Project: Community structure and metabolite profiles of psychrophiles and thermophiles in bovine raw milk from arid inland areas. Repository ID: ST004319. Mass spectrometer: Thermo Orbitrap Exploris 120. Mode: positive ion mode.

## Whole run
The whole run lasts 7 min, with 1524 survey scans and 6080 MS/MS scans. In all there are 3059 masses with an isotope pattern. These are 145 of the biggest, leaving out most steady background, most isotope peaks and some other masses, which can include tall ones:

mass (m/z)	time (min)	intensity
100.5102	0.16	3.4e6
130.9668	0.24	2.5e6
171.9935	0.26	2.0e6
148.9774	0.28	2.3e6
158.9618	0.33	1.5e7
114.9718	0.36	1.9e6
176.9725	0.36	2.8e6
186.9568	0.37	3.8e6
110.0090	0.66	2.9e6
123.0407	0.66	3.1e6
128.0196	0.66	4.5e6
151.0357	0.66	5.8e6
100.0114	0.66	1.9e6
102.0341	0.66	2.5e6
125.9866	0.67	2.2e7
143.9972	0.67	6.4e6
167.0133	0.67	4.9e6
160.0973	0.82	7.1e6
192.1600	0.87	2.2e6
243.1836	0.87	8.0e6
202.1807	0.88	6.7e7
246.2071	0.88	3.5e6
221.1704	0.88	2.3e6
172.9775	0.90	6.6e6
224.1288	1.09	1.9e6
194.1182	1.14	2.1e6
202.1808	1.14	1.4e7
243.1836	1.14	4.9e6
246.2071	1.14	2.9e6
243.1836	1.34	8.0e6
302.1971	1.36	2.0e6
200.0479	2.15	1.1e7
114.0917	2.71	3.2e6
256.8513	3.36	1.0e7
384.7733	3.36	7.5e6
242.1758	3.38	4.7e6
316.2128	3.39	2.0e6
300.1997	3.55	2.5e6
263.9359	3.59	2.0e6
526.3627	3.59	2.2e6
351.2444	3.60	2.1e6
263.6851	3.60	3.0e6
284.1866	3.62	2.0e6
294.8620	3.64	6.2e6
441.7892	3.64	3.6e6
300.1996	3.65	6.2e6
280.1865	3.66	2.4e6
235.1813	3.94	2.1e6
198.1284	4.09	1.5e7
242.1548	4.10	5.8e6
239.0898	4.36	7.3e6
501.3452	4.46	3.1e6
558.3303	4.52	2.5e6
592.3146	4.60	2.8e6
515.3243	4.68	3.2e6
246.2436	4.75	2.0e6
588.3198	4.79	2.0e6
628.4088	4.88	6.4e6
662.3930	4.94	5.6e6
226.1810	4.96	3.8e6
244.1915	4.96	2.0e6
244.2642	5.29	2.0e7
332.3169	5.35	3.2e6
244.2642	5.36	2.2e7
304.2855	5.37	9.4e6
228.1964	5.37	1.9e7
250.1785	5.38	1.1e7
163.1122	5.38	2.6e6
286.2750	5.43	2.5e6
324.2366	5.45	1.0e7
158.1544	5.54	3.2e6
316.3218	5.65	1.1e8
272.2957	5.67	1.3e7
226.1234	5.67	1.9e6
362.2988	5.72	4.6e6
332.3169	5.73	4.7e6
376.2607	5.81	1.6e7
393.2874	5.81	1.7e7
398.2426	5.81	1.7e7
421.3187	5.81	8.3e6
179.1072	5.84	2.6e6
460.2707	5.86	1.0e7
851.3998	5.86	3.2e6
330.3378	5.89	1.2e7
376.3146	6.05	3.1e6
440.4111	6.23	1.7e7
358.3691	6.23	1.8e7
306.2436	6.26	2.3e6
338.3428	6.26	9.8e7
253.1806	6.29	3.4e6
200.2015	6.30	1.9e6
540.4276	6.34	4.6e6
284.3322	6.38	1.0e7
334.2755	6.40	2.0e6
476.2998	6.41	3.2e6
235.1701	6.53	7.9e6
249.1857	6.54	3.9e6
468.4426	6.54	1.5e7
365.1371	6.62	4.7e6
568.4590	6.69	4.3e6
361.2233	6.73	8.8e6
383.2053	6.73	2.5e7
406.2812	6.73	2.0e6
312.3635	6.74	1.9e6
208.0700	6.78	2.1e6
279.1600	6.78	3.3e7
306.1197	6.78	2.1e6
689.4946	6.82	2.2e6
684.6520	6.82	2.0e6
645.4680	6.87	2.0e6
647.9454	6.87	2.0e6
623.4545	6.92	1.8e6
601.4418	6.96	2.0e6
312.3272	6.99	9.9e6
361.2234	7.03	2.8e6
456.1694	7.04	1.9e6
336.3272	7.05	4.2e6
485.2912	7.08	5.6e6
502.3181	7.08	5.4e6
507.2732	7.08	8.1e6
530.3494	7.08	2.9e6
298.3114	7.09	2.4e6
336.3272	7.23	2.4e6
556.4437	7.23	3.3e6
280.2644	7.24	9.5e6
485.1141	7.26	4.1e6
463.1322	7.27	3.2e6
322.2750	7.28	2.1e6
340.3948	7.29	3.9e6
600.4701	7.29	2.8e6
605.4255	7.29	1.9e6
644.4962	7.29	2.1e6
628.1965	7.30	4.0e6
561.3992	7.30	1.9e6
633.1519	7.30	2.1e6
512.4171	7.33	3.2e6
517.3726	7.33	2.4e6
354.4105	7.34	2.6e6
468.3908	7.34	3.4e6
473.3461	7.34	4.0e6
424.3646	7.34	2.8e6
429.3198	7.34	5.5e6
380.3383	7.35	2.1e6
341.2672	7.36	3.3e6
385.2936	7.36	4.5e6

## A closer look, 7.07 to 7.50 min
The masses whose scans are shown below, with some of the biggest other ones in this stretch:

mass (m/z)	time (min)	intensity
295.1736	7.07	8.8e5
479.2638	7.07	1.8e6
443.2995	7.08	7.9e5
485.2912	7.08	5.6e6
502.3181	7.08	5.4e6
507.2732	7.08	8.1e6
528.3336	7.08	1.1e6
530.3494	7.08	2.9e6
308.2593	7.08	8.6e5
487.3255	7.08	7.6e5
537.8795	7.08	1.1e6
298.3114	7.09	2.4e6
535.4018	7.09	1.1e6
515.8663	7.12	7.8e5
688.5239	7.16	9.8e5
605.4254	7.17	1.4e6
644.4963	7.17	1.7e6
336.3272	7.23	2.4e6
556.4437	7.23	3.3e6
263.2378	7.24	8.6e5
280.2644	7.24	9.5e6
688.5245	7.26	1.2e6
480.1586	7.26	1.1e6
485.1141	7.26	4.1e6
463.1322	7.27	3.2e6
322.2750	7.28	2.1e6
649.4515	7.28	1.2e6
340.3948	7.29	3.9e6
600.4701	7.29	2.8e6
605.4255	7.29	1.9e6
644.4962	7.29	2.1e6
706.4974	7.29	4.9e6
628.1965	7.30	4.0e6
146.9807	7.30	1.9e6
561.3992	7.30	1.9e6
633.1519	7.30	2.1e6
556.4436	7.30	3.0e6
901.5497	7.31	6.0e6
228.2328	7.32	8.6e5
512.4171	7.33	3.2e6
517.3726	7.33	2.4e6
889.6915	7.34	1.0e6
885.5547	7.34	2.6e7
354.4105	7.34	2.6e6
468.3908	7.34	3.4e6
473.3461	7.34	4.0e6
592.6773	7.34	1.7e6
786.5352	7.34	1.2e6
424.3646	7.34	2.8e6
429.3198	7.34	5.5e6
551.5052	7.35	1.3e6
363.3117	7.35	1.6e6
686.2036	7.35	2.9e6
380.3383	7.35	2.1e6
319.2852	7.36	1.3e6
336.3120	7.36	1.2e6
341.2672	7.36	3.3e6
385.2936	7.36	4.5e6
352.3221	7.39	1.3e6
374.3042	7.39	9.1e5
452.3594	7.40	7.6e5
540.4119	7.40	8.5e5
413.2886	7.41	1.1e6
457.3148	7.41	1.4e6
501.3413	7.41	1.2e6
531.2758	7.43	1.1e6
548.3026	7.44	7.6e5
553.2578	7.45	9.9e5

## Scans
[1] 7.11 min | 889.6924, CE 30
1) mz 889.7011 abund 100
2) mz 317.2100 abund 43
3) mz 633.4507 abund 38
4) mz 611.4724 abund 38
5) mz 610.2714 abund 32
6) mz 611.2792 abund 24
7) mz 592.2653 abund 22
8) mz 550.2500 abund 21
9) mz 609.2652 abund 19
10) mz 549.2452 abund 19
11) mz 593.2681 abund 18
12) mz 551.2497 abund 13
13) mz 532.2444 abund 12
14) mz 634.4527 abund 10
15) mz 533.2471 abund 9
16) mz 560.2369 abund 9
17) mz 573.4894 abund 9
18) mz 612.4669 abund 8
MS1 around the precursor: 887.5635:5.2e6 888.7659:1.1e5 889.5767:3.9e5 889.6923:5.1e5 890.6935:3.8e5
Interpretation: No annotation.

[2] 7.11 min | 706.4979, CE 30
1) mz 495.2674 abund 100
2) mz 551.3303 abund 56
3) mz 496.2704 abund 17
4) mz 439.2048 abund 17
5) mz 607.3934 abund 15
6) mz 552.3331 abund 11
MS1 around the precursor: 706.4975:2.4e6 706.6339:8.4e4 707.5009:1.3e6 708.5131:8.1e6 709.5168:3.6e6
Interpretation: Tentative formulas, best first: C44H69NO4P+ 0.36.

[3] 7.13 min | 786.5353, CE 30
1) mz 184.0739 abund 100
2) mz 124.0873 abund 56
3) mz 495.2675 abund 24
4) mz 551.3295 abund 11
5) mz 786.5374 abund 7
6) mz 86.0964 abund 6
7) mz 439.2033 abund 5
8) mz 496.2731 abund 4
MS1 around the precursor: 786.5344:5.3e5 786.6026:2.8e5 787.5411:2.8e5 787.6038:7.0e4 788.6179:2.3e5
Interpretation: By mass alone: 124.0873 C6H10N3+, 86.0964 C5H12N+.

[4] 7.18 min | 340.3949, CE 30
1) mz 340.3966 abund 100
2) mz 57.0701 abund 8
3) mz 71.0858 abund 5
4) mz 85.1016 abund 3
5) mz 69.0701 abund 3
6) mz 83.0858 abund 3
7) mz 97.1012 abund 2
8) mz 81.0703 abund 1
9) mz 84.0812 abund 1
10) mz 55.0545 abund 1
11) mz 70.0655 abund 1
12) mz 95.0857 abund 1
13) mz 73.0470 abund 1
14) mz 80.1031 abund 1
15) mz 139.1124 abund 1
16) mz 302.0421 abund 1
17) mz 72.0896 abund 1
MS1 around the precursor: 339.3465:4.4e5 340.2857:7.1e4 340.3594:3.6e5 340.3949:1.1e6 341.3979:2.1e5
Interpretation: Ion formula C23H50N+; adduct and structure open. Class: Organonitrogen compounds. A better scan would help confirm this.
Assigned peaks:
- 55.0545: C4H7+
- 57.0701: C4H9+
- 69.0701: C5H9+
- 71.0858: C5H11+
- 83.0858: C6H11+
- 85.1016: C6H13+
- 97.1012: C7H13+
- 340.3966: C23H50N+ (precursor)

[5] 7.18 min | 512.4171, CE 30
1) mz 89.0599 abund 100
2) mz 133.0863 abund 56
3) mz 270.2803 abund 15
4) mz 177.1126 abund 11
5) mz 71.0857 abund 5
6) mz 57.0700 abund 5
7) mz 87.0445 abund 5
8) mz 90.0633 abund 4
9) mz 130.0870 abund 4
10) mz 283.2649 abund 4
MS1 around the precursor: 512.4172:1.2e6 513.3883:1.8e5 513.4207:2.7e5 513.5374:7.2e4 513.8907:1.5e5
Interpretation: Tentatively Dodecylheptaglycol, CCCCCCCCCCCCOCCOCCOCCOCCOCCOCCOCCO or a related isomer (C26H54O8, [M+NH4]+). Class: Organooxygen compounds.
Assigned peaks:
- 57.0700: C4H9+
- 71.0857: C5H11+
- 87.0445: C4H7O2+
- 89.0599: C4H9O2+
- 133.0863: C6H13O3+
- 177.1126: C8H17O4+
- 270.2803: C17H36NO+

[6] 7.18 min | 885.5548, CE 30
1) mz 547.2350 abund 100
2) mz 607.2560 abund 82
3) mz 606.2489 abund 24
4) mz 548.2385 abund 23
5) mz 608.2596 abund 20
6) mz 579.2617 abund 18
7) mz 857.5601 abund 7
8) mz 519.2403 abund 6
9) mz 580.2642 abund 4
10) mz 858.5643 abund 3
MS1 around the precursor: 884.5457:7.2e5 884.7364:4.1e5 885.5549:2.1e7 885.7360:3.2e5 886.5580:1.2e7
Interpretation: Likely formula C55H72N4O6 ([M+H]+, ion C55H73N4O6+).
Assigned peaks:
- 519.2403: C32H31N4O3+
- 547.2350: C33H31N4O4+
- 579.2617: C34H35N4O5+
- 606.2489: C35H34N4O6+•
- 607.2560: C35H35N4O6+
- 857.5601: C54H73N4O5+ loss of CO

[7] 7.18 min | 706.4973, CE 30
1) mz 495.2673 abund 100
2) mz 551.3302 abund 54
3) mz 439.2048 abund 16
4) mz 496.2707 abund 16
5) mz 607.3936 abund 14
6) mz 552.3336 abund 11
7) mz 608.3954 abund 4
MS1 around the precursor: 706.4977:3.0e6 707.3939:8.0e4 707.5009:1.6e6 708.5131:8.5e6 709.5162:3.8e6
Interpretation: Tentative formulas, best first: C44H69NO4P+ 0.16.

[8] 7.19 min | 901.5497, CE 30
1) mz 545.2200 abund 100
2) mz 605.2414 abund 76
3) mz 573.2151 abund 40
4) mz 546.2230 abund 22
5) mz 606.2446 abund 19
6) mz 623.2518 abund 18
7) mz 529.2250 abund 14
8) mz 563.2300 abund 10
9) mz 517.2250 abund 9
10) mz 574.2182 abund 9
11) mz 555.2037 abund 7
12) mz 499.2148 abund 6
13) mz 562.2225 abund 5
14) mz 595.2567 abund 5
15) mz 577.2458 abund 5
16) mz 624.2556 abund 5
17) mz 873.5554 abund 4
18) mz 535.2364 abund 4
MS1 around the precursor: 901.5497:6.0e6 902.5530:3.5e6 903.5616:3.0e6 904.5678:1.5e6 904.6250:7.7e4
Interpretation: Likely formula C55H72N4O7 ([M+H]+, ion C55H73N4O7+). Class: Tetrapyrroles and derivatives.
Assigned peaks:
- 499.2148: C32H27N4O2+
- 545.2200: C33H29N4O4+
- 563.2300: C33H31N4O5+
- 573.2151: C34H29N4O5+
- 577.2458: C34H33N4O5+
- 595.2567: C34H35N4O6+
- 605.2414: C35H33N4O6+
- 623.2518: C35H35N4O7+
- 873.5554: C54H73N4O6+ loss of CO

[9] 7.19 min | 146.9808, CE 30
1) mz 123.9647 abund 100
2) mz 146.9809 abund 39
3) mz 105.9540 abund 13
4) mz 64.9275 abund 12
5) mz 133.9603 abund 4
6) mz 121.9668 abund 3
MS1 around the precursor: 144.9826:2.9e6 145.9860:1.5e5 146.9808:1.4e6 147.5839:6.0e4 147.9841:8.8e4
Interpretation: Probably not a sample metabolite as such: magnesium adduct ion, MgC2H4N2O2Cl+.

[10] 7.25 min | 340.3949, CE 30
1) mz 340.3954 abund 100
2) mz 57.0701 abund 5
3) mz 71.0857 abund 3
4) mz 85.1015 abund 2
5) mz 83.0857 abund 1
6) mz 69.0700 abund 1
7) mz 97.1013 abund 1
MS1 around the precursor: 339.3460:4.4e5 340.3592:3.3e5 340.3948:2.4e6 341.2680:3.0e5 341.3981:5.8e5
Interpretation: Ion formula C23H50N+; adduct and structure open. A better scan would help confirm this.
Assigned peaks:
- 57.0701: C4H9+
- 69.0700: C5H9+
- 71.0857: C5H11+
- 83.0857: C6H11+
- 85.1015: C6H13+
- 97.1013: C7H13+
- 340.3954: C23H50N+ (precursor)

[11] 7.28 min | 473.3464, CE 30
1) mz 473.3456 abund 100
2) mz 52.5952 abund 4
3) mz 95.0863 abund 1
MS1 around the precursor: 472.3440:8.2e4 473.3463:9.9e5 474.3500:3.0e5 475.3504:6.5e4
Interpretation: Ion formula C24H50NaO7+; adduct and structure open. Another ion of the same compound would help confirm this.

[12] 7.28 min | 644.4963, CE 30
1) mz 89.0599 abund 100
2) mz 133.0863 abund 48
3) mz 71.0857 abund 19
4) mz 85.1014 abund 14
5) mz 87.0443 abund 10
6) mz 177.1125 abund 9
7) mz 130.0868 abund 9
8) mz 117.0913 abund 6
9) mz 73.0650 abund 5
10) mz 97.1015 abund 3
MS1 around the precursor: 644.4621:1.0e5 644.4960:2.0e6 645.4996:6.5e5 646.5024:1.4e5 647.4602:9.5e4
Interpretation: Tentatively CCCCCCCCCCCCOCCOCCOCCOCCOCCOCCOCCOCCOCCOCCO or a related isomer (C32H66O11, [M+NH4]+).
Assigned peaks:
- 71.0857: C5H11+
- 73.0650: C4H9O+
- 85.1014: C6H13+
- 87.0443: C4H7O2+
- 89.0599: C4H9O2+
- 117.0913: C6H13O2+
- 133.0863: C6H13O3+
- 177.1125: C8H17O4+

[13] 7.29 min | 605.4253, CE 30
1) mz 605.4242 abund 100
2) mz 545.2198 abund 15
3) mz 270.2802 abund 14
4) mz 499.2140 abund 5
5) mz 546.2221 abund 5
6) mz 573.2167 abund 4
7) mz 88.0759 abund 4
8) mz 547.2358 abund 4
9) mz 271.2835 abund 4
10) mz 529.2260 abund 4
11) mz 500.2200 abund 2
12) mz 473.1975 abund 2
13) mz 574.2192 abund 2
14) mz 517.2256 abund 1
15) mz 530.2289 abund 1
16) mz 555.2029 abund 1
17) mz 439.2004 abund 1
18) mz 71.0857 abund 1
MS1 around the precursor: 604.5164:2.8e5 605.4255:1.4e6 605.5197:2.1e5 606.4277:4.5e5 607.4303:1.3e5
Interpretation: Ion formula C30H62NaO10+; adduct and structure open. Another ion of the same compound would help confirm this.

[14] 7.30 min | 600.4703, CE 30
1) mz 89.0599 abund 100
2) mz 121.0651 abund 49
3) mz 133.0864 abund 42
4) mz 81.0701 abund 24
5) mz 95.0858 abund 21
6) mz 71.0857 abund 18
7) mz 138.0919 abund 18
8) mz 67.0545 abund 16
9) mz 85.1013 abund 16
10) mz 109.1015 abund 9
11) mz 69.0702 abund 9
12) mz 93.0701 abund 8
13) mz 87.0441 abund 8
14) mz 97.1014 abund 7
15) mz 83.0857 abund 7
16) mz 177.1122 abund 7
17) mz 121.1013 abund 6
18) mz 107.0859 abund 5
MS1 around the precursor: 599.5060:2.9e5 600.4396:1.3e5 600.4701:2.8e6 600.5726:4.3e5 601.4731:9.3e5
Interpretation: Likely Polidocanol, CCCCCCCCCCCCOCCOCCOCCOCCOCCOCCOCCOCCOCCO or a close isomer (C30H62O10, [M+NH4]+).
Assigned peaks:
- 67.0545: C5H7+
- 69.0702: C5H9+
- 71.0857: C5H11+
- 81.0701: C6H9+
- 83.0857: C6H11+
- 85.1013: C6H13+
- 87.0441: C4H7O2+
- 89.0599: C4H9O2+
- 93.0701: C7H9+
- 95.0858: C7H11+
- 97.1014: C7H13+
- 107.0859: C8H11+
- 109.1015: C8H13+
- 121.0651: C8H9O+
- 121.1013: C9H13+
- 133.0864: C6H13O3+
- 177.1122: C8H17O4+

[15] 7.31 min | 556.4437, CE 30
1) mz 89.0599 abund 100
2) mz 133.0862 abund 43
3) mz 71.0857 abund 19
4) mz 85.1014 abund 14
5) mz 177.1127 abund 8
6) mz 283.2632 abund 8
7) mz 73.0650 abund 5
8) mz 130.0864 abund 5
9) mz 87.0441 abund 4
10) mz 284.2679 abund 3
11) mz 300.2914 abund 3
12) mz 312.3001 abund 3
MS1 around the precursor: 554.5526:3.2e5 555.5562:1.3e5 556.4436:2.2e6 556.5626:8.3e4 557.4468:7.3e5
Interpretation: Likely Octaethylene glycol monododecyl ether, CCCCCCCCCCCCOCCOCCOCCOCCOCCOCCOCCOCCO or a close isomer (C28H58O9, [M+NH4]+).
Assigned peaks:
- 71.0857: C5H11+
- 73.0650: C4H9O+
- 85.1014: C6H13+
- 87.0441: C4H7O2+
- 89.0599: C4H9O2+
- 133.0862: C6H13O3+
- 177.1127: C8H17O4+
- 283.2632: C18H35O2+

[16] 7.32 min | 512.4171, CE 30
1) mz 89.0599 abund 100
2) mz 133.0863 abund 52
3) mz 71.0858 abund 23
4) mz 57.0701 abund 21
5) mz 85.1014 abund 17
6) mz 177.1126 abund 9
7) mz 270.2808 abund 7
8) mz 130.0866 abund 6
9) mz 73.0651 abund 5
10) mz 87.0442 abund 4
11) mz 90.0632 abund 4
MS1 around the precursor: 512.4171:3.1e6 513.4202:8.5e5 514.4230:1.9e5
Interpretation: Tentatively Dodecylheptaglycol, CCCCCCCCCCCCOCCOCCOCCOCCOCCOCCOCCO or a related isomer (C26H54O8, [M+NH4]+).
Assigned peaks:
- 57.0701: C4H9+
- 71.0858: C5H11+
- 73.0651: C4H9O+
- 85.1014: C6H13+
- 89.0599: C4H9O2+
- 133.0863: C6H13O3+
- 177.1126: C8H17O4+
- 270.2808: C17H36NO+

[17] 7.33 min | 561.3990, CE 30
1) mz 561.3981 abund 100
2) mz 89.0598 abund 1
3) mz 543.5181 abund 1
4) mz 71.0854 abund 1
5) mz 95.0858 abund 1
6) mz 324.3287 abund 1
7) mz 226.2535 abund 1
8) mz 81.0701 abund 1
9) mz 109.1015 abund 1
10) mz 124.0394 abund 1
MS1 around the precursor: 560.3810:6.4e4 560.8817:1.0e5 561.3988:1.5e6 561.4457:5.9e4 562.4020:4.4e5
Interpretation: Elutes with scan 15, and the two masses fit one molecule, C28H58O9, as [M+NH4]+ there and [M+Na]+ here. Tentatively Octaethylene glycol monododecyl ether, CCCCCCCCCCCCOCCOCCOCCOCCOCCOCCOCCOCCO or a related isomer (C28H58O9, [M+Na]+). Another ion of the same compound would help confirm this.
Assigned peaks:
- 71.0854: C5H11+
- 81.0701: C6H9+
- 89.0598: C4H9O2+
- 95.0858: C7H11+
- 109.1015: C8H13+
- 561.3981: C28H58NaO9+ (precursor)

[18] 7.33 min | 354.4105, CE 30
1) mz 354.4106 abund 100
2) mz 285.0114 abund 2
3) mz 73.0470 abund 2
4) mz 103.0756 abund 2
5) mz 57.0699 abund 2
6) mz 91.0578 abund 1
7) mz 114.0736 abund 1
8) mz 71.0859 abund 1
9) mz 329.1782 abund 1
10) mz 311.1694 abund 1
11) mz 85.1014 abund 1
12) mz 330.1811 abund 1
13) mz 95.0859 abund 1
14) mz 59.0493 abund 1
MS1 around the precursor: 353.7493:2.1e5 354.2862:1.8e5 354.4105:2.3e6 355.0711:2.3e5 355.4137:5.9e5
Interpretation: Likely siloxane background ion.

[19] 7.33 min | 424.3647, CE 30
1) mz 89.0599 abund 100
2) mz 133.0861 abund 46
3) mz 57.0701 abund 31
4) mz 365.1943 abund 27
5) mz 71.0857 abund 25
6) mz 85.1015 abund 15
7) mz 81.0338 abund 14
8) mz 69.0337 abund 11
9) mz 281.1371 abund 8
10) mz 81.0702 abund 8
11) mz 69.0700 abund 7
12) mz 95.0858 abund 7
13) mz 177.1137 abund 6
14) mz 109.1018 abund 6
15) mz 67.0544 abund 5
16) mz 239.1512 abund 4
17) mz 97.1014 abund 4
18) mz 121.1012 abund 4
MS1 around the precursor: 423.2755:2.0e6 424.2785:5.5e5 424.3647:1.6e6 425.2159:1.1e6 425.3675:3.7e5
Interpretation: Tentatively Laureth-5, CCCCCCCCCCCCOCCOCCOCCOCCOCCO or a related isomer (C22H46O6, [M+NH4]+). Class: Organooxygen compounds.
Assigned peaks:
- 57.0701: C4H9+
- 67.0544: C5H7+
- 69.0337: C4H5O+
- 69.0700: C5H9+
- 71.0857: C5H11+
- 81.0338: C5H5O+
- 81.0702: C6H9+
- 85.1015: C6H13+
- 95.0858: C7H11+
- 97.1014: C7H13+
- 109.1018: C8H13+
- 121.1012: C9H13+

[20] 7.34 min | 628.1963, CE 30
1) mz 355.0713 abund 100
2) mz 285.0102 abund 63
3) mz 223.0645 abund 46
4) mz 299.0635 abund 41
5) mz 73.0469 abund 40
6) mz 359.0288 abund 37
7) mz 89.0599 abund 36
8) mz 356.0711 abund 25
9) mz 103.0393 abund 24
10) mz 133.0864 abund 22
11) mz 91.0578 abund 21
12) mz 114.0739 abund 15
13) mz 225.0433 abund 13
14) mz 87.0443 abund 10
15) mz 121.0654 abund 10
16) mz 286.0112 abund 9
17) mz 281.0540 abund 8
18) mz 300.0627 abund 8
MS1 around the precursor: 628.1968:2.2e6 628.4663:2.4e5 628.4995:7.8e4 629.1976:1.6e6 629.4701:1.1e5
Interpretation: Likely siloxane background ion.

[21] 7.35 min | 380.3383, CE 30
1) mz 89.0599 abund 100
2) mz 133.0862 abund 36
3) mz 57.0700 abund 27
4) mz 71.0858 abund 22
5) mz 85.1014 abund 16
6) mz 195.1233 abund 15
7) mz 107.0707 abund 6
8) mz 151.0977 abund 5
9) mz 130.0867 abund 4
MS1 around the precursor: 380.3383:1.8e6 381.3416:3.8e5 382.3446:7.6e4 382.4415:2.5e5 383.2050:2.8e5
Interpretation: Likely 3,6,9,12-Tetraoxatetracosan-1-ol, CCCCCCCCCCCCOCCOCCOCCOCCO or a close isomer (C20H42O5, [M+NH4]+).
Assigned peaks:
- 57.0700: C4H9+
- 71.0858: C5H11+
- 85.1014: C6H13+
- 107.0707: C4H11O3+
- 151.0977: C6H15O4+
- 195.1233: C8H19O5+

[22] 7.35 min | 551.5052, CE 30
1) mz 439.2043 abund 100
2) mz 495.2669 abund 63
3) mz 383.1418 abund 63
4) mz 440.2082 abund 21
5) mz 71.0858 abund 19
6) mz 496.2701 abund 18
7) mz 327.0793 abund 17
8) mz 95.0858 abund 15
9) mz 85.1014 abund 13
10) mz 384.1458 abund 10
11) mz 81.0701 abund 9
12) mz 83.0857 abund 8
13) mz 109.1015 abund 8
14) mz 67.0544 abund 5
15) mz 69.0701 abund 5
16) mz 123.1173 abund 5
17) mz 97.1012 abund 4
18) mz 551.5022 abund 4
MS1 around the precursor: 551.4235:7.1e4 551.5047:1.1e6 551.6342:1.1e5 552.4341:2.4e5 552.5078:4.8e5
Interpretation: Ion formula C35H67O4+; adduct and structure open. Much of the strong signal is not assigned to this ion.

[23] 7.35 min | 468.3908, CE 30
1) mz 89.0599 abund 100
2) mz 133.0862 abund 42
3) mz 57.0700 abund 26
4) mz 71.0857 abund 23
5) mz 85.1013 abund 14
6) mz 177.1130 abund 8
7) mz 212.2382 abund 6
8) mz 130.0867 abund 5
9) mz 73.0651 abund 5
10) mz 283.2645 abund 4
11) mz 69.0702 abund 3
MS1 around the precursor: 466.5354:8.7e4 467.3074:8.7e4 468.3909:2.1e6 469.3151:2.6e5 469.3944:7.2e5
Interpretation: Tentatively Hexaethylene glycol monododecyl ether, CCCCCCCCCCCCOCCOCCOCCOCCOCCOCCO or a related isomer (C24H50O7, [M+NH4]+).
Assigned peaks:
- 57.0700: C4H9+
- 71.0857: C5H11+
- 73.0651: C4H9O+
- 85.1013: C6H13+
- 212.2382: C14H30N+

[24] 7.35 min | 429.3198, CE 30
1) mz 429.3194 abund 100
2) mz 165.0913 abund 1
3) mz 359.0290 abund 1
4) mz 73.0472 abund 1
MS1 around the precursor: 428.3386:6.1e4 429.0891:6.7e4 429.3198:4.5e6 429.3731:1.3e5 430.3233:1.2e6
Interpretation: Elutes with scan 19, and together they fit one molecule, C22H46O6, as [M+NH4]+ there and [M+Na]+ here. Going by this scan only: Likely siloxane background ion. A better scan would help confirm this.

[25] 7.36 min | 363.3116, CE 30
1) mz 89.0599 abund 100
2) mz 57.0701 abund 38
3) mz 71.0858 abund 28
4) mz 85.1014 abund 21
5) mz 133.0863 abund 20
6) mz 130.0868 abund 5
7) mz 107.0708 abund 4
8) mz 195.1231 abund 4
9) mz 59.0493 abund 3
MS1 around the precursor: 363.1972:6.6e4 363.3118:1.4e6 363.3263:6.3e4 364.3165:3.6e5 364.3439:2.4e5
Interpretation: Elutes with scan 21, and together they fit one molecule, C20H42O5, as [M+NH4]+ there and [M+H]+ here. [M+H]+ of C20H42O5. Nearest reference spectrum 3,6,9,12-Tetraoxatetracosan-1-ol, CCCCCCCCCCCCOCCOCCOCCOCCO; the fit is partial, so an isomer is as likely. Branching and double-bond position are not determined by this spectrum.
Assigned peaks:
- 57.0701: C4H9+
- 71.0858: C5H11+
- 85.1014: C6H13+
- 107.0708: C4H11O3+
- 195.1231: C8H19O5+

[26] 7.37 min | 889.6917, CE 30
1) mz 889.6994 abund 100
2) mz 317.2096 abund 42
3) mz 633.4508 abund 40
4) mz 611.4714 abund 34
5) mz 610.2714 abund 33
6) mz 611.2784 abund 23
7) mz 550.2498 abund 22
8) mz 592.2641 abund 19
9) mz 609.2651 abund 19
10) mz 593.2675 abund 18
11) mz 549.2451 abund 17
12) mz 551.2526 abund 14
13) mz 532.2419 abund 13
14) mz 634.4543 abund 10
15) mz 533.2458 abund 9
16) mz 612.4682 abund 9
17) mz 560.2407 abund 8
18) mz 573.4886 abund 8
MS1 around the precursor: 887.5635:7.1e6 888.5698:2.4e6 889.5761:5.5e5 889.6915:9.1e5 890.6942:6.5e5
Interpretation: Not annotated.

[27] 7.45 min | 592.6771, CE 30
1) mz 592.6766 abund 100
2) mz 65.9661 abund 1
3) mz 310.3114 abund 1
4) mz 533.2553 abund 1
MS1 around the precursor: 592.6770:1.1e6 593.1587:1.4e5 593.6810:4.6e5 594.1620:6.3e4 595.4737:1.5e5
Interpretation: Likely siloxane background ion. A better scan would help confirm this.

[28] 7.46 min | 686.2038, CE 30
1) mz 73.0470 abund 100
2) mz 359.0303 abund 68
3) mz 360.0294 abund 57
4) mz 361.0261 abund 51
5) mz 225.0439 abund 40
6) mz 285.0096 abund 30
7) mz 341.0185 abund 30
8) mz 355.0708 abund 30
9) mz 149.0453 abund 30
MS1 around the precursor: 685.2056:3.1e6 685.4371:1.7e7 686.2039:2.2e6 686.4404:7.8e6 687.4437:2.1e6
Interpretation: Likely siloxane background ion. The spectrum may be mixed.

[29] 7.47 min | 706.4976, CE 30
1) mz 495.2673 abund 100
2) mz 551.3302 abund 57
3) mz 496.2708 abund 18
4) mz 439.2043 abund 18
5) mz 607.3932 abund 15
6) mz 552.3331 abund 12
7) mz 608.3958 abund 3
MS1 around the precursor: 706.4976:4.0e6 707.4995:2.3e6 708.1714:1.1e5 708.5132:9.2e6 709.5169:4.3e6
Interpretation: Tentative formulas, best first: C44H69NO4P+ 0.28.

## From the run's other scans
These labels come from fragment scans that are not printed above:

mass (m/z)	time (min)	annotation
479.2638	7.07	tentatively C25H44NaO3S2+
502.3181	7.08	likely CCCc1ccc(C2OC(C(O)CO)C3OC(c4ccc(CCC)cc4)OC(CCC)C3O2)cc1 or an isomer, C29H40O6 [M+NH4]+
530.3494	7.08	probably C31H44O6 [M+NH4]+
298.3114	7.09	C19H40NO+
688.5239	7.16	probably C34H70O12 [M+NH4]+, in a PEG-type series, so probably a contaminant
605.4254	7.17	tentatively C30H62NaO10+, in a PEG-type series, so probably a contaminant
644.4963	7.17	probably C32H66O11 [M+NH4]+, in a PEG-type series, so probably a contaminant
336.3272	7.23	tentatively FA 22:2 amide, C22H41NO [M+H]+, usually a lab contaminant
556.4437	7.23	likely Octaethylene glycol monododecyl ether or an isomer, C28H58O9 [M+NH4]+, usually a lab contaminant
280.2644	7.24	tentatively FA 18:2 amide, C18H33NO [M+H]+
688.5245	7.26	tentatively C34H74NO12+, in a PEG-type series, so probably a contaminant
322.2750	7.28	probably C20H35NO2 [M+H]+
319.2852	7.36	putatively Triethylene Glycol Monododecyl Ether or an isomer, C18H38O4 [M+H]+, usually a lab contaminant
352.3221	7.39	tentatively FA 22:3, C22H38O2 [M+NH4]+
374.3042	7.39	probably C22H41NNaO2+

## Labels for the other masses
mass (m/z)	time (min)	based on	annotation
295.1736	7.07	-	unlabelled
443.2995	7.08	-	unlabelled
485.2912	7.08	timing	probably [M+H]+ of the molecule that gives 502.3181 (C29H40O6)
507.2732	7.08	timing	probably [M+Na]+ of the molecule that gives 502.3181 (C29H40O6)
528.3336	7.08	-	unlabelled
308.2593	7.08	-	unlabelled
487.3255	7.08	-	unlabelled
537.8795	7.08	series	probably a PEG-type polymer or detergent, one of a series with steps of C2H4O
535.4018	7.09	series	probably a PEG-type polymer or detergent, one of a series with steps of C2H4O
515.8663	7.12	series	probably a PEG-type polymer or detergent, one of a series with steps of C2H4O
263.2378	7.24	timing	probably [M+H-NH3]+ of the molecule that gives 280.2644 (tentatively FA 18:2 amide)
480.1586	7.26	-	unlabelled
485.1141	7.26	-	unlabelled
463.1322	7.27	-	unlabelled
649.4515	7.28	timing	probably [M+Na]+ of the molecule that gives 644.4962 (tentatively CCCCCCCCCCCCOCCOCCOCCOCCOCCOCCOCCOCCOCCOCCO or an isomer), usually a lab contaminant
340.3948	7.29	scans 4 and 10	probably C23H50N+
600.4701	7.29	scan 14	likely Polidocanol or an isomer, C30H62O10 [M+NH4]+, usually a lab contaminant
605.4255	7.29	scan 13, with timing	probably [M+Na]+ of the molecule that gives 600.4701 (likely Polidocanol or an isomer), usually a lab contaminant
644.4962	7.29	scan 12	tentatively CCCCCCCCCCCCOCCOCCOCCOCCOCCOCCOCCOCCOCCOCCO or an isomer, C32H66O11 [M+NH4]+, usually a lab contaminant
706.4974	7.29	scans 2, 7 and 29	unlabelled
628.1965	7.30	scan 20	probably a siloxane background ion
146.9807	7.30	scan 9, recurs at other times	probably a magnesium adduct ion (perhaps background, or a peak's tail)
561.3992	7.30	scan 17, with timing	probably [M+Na]+ of the molecule that gives 556.4436 (likely Octaethylene glycol monododecyl ether or an isomer), usually a lab contaminant
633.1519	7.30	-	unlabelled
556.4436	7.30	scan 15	likely Octaethylene glycol monododecyl ether or an isomer, C28H58O9 [M+NH4]+, usually a lab contaminant
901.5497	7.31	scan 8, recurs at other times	probably C55H72N4O7 [M+H]+ (perhaps background, or a peak's tail)
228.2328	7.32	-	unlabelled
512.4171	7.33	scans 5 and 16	tentatively Dodecylheptaglycol or an isomer, C26H54O8 [M+NH4]+, usually a lab contaminant
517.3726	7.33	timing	probably [M+Na]+ of the molecule that gives 512.4171 (tentatively Dodecylheptaglycol or an isomer), usually a lab contaminant
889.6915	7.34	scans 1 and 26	unlabelled
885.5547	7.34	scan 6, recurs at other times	probably C55H72N4O6 [M+H]+ (perhaps background, or a peak's tail)
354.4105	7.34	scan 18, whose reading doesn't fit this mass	unlabelled
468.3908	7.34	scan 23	tentatively Hexaethylene glycol monododecyl ether or an isomer, C24H50O7 [M+NH4]+, usually a lab contaminant
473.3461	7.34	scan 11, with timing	probably [M+Na]+ of the molecule that gives 468.3908 (tentatively Hexaethylene glycol monododecyl ether or an isomer), usually a lab contaminant
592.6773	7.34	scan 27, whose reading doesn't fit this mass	unlabelled
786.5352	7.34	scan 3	unlabelled
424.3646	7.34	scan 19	tentatively Laureth-5 or an isomer, C22H46O6 [M+NH4]+, usually a lab contaminant
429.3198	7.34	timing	probably [M+Na]+ of the molecule that gives 424.3646 (tentatively Laureth-5 or an isomer), usually a lab contaminant
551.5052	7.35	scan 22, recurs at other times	probably C35H67O4+ (the spectrum may be mixed) (perhaps background, or a peak's tail)
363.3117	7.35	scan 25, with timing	probably [M+H]+ of the molecule that gives 380.3383 (likely 3,6,9,12-Tetraoxatetracosan-1-ol or an isomer), usually a lab contaminant
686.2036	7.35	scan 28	probably a siloxane background ion
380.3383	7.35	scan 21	likely 3,6,9,12-Tetraoxatetracosan-1-ol or an isomer, C20H42O5 [M+NH4]+, usually a lab contaminant
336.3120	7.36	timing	probably [M+NH4]+ of the molecule that gives 319.2852 (putatively Triethylene Glycol Monododecyl Ether or an isomer), usually a lab contaminant
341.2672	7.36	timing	probably [M+Na]+ of the molecule that gives 319.2852 (putatively Triethylene Glycol Monododecyl Ether or an isomer), usually a lab contaminant
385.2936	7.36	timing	probably [M+Na]+ of the molecule that gives 380.3383 (likely 3,6,9,12-Tetraoxatetracosan-1-ol or an isomer), usually a lab contaminant
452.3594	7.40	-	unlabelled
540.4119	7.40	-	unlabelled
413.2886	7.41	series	probably a PEG-type polymer or detergent, one of a series with steps of C2H4O
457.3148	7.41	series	probably a PEG-type polymer or detergent, one of a series with steps of C2H4O
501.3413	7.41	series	probably a PEG-type polymer or detergent, one of a series with steps of C2H4O
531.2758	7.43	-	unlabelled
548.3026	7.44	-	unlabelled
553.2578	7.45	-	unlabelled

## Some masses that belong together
- At 7.08 min, 3 masses probably come from one molecule, likely CCCc1ccc(C2OC(C(O)CO)C3OC(c4ccc(CCC)cc4)OC(CCC)C3O2)cc1 or an isomer (C29H40O6): 502.3181 [M+NH4]+, 485.2912 [M+H]+ and 507.2732 [M+Na]+.
- At 7.24 min, 2 masses probably come from one molecule, tentatively FA 18:2 amide (C18H33NO): 280.2644 [M+H]+ and 263.2378 [M+H-NH3]+.
- At 7.29 min, 2 masses probably come from one molecule, likely Polidocanol or an isomer (C30H62O10), usually a lab contaminant: 600.4701 [M+NH4]+ and 605.4255 [M+Na]+.
- At 7.29 min, 2 masses probably come from one molecule, tentatively CCCCCCCCCCCCOCCOCCOCCOCCOCCOCCOCCOCCOCCOCCO or an isomer (C32H66O11), usually a lab contaminant: 644.4962 [M+NH4]+ and 649.4515 [M+Na]+.
- At 7.30 min, 2 masses probably come from one molecule, likely Octaethylene glycol monododecyl ether or an isomer (C28H58O9), usually a lab contaminant: 556.4436 [M+NH4]+ and 561.3992 [M+Na]+.
- At 7.33 min, 2 masses probably come from one molecule, tentatively Dodecylheptaglycol or an isomer (C26H54O8), usually a lab contaminant: 512.4171 [M+NH4]+ and 517.3726 [M+Na]+.
- At 7.34 min, 2 masses probably come from one molecule, tentatively Hexaethylene glycol monododecyl ether or an isomer (C24H50O7), usually a lab contaminant: 468.3908 [M+NH4]+ and 473.3461 [M+Na]+.
- At 7.34 min, 2 masses probably come from one molecule, tentatively Laureth-5 or an isomer (C22H46O6), usually a lab contaminant: 424.3646 [M+NH4]+ and 429.3198 [M+Na]+.
- At 7.35 min, 3 masses probably come from one molecule, likely 3,6,9,12-Tetraoxatetracosan-1-ol or an isomer (C20H42O5), usually a lab contaminant: 380.3383 [M+NH4]+, 363.3117 [M+H]+ and 385.2936 [M+Na]+.
- At 7.36 min, 3 masses probably come from one molecule, putatively Triethylene Glycol Monododecyl Ether or an isomer (C18H38O4), usually a lab contaminant: 319.2852 [M+H]+, 341.2672 [M+Na]+ and 336.3120 [M+NH4]+.